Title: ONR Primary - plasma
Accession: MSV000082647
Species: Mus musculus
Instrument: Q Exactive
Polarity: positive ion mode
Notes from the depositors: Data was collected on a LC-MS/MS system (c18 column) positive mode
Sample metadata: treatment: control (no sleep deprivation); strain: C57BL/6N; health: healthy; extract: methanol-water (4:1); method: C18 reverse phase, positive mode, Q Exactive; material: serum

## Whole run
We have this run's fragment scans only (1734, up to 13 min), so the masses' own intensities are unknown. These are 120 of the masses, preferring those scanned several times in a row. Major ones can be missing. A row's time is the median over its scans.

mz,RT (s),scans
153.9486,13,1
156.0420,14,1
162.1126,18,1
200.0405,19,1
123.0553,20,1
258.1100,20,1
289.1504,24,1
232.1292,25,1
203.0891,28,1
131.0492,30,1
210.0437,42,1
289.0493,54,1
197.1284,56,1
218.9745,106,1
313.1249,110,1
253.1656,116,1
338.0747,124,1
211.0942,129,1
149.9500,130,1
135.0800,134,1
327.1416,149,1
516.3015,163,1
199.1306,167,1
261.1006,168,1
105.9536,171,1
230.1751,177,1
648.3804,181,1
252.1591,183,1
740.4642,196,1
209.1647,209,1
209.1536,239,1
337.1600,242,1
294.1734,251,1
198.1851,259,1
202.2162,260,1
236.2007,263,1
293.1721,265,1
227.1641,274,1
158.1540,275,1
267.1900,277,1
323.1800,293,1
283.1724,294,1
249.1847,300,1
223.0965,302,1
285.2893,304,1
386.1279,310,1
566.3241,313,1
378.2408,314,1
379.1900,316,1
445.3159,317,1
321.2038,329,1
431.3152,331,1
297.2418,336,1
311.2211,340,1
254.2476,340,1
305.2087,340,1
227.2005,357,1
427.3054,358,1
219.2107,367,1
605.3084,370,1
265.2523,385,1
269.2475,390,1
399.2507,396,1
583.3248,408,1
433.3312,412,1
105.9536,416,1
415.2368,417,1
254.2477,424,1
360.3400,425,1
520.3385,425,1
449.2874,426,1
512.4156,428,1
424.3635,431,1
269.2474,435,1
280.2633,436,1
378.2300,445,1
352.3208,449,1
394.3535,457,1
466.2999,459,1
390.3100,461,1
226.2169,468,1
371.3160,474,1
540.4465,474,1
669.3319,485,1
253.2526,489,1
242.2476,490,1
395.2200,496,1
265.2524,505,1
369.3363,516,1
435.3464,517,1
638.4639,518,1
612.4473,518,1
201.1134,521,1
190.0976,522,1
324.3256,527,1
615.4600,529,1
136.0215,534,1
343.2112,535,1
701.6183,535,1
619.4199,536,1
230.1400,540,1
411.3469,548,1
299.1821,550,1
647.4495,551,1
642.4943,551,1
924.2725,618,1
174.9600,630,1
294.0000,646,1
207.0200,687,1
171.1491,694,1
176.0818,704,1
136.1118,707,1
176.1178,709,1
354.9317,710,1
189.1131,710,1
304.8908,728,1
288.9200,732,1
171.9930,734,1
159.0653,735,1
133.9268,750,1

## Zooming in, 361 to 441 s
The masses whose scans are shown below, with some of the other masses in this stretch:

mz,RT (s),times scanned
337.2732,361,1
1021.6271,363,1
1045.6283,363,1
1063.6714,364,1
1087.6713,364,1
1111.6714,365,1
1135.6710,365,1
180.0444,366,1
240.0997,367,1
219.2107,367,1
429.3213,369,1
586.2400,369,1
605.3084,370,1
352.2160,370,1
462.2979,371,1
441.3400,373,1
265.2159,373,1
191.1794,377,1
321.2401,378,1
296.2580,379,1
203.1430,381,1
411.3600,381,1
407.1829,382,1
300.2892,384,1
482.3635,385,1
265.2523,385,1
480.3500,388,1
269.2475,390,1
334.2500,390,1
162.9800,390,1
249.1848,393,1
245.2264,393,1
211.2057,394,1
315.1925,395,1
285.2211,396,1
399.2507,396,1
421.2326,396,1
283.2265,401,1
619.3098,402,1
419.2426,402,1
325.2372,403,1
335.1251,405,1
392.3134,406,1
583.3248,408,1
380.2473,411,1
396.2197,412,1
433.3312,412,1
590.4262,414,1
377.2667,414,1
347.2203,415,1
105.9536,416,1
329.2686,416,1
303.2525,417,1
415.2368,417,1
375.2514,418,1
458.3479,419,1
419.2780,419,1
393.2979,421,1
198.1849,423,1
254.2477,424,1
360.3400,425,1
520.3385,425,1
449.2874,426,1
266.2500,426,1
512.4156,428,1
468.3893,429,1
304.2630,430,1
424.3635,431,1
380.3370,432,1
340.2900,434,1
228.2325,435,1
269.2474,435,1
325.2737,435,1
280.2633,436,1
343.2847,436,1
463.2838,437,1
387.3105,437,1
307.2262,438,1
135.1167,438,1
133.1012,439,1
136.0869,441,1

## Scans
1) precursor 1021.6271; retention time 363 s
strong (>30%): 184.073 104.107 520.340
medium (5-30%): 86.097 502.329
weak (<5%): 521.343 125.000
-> Low-mass fragments fit 104.107 C5H14NO+, 86.097 C5H12N+. No formula scored well. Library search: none.

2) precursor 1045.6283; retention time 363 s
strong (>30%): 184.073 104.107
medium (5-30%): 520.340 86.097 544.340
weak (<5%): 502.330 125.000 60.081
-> Low-mass fragments fit 104.107 C5H14NO+, 86.097 C5H12N+. No formula scored well. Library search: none.

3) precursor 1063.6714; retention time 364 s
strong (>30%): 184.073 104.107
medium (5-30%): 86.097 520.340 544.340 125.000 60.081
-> Low-mass fragments fit 104.107 C5H14NO+, 86.097 C5H12N+, 60.081 C3H10N+. No formula scored well. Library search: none.

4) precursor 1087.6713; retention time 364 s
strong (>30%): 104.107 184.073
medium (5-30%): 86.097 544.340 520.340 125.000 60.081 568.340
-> Best ion formula, uncertain: C56H101N2O14P2+. (p = 0.59).
Annotated peaks:
- 60.081 C3H10N+
- 86.097 C5H12N+
- 104.107 C5H14NO+
- 125.000 C2H6O4P+
- 184.073 C5H15NO4P+

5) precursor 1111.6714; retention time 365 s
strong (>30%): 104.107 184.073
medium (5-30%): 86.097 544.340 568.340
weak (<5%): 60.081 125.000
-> Low-mass fragments fit 104.107 C5H14NO+, 86.097 C5H12N+. No formula scored well. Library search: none.

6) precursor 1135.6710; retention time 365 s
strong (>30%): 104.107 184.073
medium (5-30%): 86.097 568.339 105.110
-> Tentatively the lipid LPC 22:6 (C30H50NO7P, [2M+H]+). This ion alone may not settle the call. (p = 0.56).
Annotated peaks:
- 86.097 C5H12N+
- 104.107 C5H14NO+
- 184.073 C5H15NO4P+

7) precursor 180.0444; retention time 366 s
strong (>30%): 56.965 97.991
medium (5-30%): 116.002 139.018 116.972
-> Reads as calcium adduct ion (CaC6H10N3O+). (p = 0.94)

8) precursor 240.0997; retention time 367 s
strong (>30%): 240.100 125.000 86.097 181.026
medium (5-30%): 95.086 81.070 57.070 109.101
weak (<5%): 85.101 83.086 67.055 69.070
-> Ion formula C8H19NO5P+; adduct and structure open. (p = 1.00). Class: Organic phosphoric acids and derivatives.
Annotated peaks:
- 57.070 C4H9+
- 67.055 C5H7+
- 69.070 C5H9+
- 81.070 C6H9+
- 83.086 C6H11+
- 85.101 C6H13+
- 86.097 C5H12N+
- 95.086 C7H11+
- 109.101 C8H13+
- 125.000 C2H6O4P+
- 181.026 C5H10O5P+
- 240.100 precursor

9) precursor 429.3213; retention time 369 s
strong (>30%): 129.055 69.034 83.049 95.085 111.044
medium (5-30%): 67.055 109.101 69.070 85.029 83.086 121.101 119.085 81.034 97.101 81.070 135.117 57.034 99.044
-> Tentatively Sorbitan monooleate, CCCCCCCCC=CCCCCCCCC(=O)OCC(O)C1OCC(O)C1O or a related isomer (C24H44O6, [M+H]+). (p = 0.52).
Annotated peaks:
- 57.034 C3H5O+
- 67.055 C5H7+
- 69.034 C4H5O+
- 69.070 C5H9+
- 81.034 C5H5O+
- 81.070 C6H9+
- 83.049 C5H7O+
- 83.086 C6H11+
- 85.029 C4H5O2+
- 95.085 C7H11+
- 97.101 C7H13+
- 99.044 C5H7O2+
- 109.101 C8H13+
- 111.044 C6H7O2+
- 119.085 C9H11+
- 121.101 C9H13+
- 129.055 C6H9O3+
- 135.117 C10H15+
Ranked candidates for C24H44O6 [M+H]+:
- Sorbitan monooleate, CCCCCCCCC=CCCCCCCCC(=O)OCC(O)C1OCC(O)C1O (0.37)
- CCCCCCCCC=CCCCCCCCC(=O)OC(CO)C1OCC(O)C1O (0.05)
- other (0.58)

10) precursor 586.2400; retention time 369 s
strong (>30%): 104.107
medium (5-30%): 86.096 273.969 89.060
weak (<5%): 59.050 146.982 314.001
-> Low-mass fragments fit 104.107 C5H14NO+, 89.060 C4H9O2+, 86.096 C5H12N+. No formula scored well. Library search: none.

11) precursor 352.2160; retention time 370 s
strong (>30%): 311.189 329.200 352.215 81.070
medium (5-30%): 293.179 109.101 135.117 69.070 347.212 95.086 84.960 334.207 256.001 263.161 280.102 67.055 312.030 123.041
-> Low-mass fragments fit 135.117 C10H15+, 109.101 C8H13+, 95.086 C7H11+, 81.070 C6H9+, 69.070 C5H9+, 67.055 C5H7+. No formula scored well. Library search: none.

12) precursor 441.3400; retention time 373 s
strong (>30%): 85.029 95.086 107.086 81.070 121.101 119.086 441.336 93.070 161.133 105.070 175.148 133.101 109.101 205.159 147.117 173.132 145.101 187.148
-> Low-mass fragments fit 173.132 C13H17+, 161.133 C12H17+, 147.117 C11H15+, 145.101 C11H13+, 133.101 C10H13+, 121.101 C9H13+, 119.086 C9H11+, 109.101 C8H13+, 107.086 C8H11+, 105.070 C8H9+, 95.086 C7H11+, 93.070 C7H9+, 85.029 C4H5O2+, 81.070 C6H9+. Tentative formulas, best first: C26H49O3S+, score 0.45. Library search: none.

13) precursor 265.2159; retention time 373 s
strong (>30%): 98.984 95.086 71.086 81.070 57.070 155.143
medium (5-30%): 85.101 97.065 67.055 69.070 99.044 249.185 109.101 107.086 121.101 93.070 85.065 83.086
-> Ion formula C17H29O2+; adduct and structure open. (p = 0.92).
Annotated peaks:
- 57.070 C4H9+
- 67.055 C5H7+
- 69.070 C5H9+
- 71.086 C5H11+
- 81.070 C6H9+
- 83.086 C6H11+
- 85.065 C5H9O+
- 85.101 C6H13+
- 93.070 C7H9+
- 95.086 C7H11+
- 97.065 C6H9O+
- 99.044 C5H7O2+
- 107.086 C8H11+
- 109.101 C8H13+
- 121.101 C9H13+
- 155.143 C10H19O+
- 249.185 C16H25O2+

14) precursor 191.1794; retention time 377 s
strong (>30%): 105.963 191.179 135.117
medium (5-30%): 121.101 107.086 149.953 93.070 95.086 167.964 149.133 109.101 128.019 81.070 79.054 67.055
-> Ion formula C14H23+; adduct and structure open. Possibly formed in the source. (p = 1.00).
Annotated peaks:
- 67.055 C5H7+
- 79.054 C6H7+
- 81.070 C6H9+
- 93.070 C7H9+
- 95.086 C7H11+
- 107.086 C8H11+
- 109.101 C8H13+
- 121.101 C9H13+
- 135.117 C10H15+
- 149.133 C11H17+
- 191.179 precursor

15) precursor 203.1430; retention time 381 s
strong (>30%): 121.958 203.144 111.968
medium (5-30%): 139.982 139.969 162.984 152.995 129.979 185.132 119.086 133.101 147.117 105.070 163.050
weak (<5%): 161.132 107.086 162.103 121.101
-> Best ion formula, uncertain: C14H19O+. This spectrum alone may not be enough to confirm it. Some main peaks are unassigned, so the spectrum may be mixed.

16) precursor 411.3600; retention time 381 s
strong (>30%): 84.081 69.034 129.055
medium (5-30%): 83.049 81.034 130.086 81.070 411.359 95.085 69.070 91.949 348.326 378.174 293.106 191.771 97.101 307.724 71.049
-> Low-mass fragments fit 130.086 C6H12NO2+, 129.055 C6H9O3+, 97.101 C7H13+, 95.085 C7H11+, 84.081 C5H10N+, 83.049 C5H7O+, 81.070 C6H9+, 81.034 C5H5O+, 71.049 C4H7O+, 69.070 C5H9+, 69.034 C4H5O+. No formula scored well. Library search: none.

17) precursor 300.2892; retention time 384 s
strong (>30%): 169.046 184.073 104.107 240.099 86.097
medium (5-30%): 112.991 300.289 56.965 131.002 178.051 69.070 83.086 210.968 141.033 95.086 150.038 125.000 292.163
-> Low-mass fragments fit 104.107 C5H14NO+, 95.086 C7H11+, 86.097 C5H12N+, 83.086 C6H11+, 69.070 C5H9+. No formula scored well. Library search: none.

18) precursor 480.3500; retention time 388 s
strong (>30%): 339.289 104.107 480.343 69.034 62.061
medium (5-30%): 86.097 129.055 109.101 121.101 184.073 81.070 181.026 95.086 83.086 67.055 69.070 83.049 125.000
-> Low-mass fragments fit 129.055 C6H9O3+, 121.101 C9H13+, 109.101 C8H13+, 104.107 C5H14NO+, 95.086 C7H11+, 86.097 C5H12N+, 83.086 C6H11+, 83.049 C5H7O+, 81.070 C6H9+, 69.070 C5H9+, 69.034 C4H5O+, 67.055 C5H7+, 62.061 C2H8NO+. No formula scored well. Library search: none.

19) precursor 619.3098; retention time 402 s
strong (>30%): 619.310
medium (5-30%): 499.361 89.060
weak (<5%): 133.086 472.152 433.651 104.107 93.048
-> Low-mass fragments fit 133.086 C6H13O3+, 104.107 C5H14NO+, 89.060 C4H9O2+. No formula scored well. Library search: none.

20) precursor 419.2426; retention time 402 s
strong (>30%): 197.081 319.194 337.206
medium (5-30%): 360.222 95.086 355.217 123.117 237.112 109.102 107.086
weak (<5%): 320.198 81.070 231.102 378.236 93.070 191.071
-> Low-mass fragments fit 123.117 C9H15+, 109.102 C8H13+, 107.086 C8H11+, 95.086 C7H11+. No formula scored well. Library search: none.

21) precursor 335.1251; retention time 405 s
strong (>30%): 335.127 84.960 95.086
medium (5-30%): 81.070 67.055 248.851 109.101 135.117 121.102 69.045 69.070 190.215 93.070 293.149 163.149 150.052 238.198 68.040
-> Best ion formula, uncertain: C19H20NaO4+. This ion alone may not settle the call. (p = 0.89).
Annotated peaks:
- 67.055 C5H7+
- 69.070 C5H9+
- 81.070 C6H9+
- 93.070 C7H9+
- 95.086 C7H11+
- 109.101 C8H13+
- 121.102 C9H13+
- 135.117 C10H15+
- 335.127 precursor

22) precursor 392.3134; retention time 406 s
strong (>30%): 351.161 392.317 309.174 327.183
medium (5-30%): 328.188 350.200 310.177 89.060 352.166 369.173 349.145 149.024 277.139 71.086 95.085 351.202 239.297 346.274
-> Low-mass fragments fit 95.085 C7H11+, 89.060 C4H9O2+, 71.086 C5H11+. No formula scored well. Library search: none.

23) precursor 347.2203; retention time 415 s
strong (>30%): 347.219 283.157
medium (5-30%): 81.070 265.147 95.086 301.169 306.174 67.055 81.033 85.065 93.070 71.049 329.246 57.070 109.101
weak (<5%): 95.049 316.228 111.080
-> Best ion formula, uncertain: C19H32NaO4+. This ion alone may not settle the call.

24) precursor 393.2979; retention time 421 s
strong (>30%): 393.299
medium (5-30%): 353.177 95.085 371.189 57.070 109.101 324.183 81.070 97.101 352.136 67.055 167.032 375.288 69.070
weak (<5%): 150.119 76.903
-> Losses from the precursor: H2O to 375.288. Low-mass fragments fit 109.101 C8H13+, 97.101 C7H13+, 95.085 C7H11+, 81.070 C6H9+, 69.070 C5H9+, 67.055 C5H7+, 57.070 C4H9+. No formula scored well. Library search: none.

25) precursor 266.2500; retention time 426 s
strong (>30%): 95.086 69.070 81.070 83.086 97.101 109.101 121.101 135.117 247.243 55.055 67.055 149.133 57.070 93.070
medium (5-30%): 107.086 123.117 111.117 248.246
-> Low-mass fragments fit 149.133 C11H17+, 83.086 C6H11+, 81.070 C6H9+, 69.070 C5H9+, 67.055 C5H7+, 57.070 C4H9+, 55.055 C4H7+. No formula scored well. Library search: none.

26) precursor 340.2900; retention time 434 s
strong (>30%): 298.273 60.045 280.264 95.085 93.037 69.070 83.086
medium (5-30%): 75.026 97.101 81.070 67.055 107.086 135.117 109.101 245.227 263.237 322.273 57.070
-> Low-mass fragments fit 135.117 C10H15+, 109.101 C8H13+, 107.086 C8H11+, 97.101 C7H13+, 95.085 C7H11+, 83.086 C6H11+, 81.070 C6H9+, 69.070 C5H9+, 67.055 C5H7+, 60.045 C2H6NO+, 57.070 C4H9+. No formula scored well. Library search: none.

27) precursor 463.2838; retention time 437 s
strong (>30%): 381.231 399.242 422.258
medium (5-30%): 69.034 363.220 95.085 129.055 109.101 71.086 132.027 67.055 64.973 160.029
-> Low-mass fragments fit 129.055 C6H9O3+, 109.101 C8H13+, 95.085 C7H11+, 71.086 C5H11+, 69.034 C4H5O+, 67.055 C5H7+. Tentative formulas, best first: C22H43N2O6S+, score 0.23. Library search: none.

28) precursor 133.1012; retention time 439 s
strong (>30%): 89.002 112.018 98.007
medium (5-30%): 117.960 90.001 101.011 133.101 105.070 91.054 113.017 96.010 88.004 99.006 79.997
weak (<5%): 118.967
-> Ion formula C10H13+; adduct and structure open. Some main peaks are unassigned, so the spectrum may be mixed.

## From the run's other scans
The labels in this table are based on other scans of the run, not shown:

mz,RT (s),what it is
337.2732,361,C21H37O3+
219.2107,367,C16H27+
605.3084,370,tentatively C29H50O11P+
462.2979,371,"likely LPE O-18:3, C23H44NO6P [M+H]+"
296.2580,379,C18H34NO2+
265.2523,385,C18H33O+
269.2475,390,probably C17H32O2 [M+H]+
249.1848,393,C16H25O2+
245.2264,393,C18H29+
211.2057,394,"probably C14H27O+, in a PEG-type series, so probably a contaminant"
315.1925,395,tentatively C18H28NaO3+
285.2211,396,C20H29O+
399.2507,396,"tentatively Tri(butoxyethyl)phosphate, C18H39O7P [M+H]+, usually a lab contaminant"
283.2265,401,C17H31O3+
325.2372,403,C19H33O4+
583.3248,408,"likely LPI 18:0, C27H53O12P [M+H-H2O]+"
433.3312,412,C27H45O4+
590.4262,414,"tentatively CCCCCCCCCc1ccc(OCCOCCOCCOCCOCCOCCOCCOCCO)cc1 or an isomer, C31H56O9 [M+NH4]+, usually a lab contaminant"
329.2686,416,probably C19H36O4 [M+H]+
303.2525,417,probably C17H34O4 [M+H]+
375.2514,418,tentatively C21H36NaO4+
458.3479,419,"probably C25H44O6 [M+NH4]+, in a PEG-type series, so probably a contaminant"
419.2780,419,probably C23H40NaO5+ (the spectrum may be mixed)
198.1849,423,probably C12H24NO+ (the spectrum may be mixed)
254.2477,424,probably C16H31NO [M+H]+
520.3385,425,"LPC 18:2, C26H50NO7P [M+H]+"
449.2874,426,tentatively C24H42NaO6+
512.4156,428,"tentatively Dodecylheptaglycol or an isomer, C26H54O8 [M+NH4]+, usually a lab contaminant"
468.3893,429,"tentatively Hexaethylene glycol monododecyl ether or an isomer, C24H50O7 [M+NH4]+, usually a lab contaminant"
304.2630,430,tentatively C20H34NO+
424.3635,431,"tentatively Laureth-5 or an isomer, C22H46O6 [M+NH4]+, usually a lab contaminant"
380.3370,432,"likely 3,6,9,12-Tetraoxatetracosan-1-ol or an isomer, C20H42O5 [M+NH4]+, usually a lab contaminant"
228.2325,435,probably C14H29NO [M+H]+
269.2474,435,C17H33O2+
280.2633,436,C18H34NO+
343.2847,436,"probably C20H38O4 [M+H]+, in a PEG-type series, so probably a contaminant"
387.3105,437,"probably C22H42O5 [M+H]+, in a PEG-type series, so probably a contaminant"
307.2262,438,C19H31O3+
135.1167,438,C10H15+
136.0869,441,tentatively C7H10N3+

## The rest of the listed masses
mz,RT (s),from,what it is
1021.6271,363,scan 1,unknown
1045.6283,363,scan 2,unknown
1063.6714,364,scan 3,unknown
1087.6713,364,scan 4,tentatively C56H101N2O14P2+
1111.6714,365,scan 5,unknown
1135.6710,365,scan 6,"tentatively LPC 22:6, C30H50NO7P [2M+H]+"
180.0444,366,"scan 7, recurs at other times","probably a calcium adduct ion (perhaps background, or a peak's tail)"
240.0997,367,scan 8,C8H19NO5P+
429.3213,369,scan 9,"tentatively Sorbitan monooleate or an isomer, C24H44O6 [M+H]+, usually a lab contaminant"
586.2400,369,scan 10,unknown
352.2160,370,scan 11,unknown
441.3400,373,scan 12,unknown
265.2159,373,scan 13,C17H29O2+
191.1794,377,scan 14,C14H23+
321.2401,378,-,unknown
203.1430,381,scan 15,tentatively C14H19O+ (the spectrum may be mixed)
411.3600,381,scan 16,unknown
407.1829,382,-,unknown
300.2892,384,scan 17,unknown
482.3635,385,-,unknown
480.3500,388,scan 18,unknown
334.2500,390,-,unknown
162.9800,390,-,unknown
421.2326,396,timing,"probably [M+Na]+ of the molecule that gives 399.2507 (tentatively Tri(butoxyethyl)phosphate), usually a lab contaminant"
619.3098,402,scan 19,unknown
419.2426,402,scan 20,unknown
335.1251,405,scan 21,tentatively C19H20NaO4+
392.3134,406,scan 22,unknown
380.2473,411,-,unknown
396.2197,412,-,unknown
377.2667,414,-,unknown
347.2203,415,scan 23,tentatively C19H32NaO4+
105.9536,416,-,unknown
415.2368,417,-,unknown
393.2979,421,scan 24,unknown
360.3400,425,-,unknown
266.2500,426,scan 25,unknown
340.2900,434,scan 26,unknown
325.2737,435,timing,"probably [M+H-H2O]+ of the molecule that gives 343.2847 (C20H38O4), in a PEG-type series, so probably a contaminant"
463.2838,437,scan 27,unknown
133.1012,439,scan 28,probably C10H13+ (the spectrum may be mixed)

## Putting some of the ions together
- At 396 s, 2 masses probably come from one molecule, tentatively Tri(butoxyethyl)phosphate (C18H39O7P), usually a lab contaminant: 399.2507 [M+H]+ and 421.2326 [M+Na]+.
- At 436 s, 2 masses probably come from one molecule, C20H38O4, in a PEG-type series, so probably a contaminant: 343.2847 [M+H]+ and 325.2737 [M+H-H2O]+.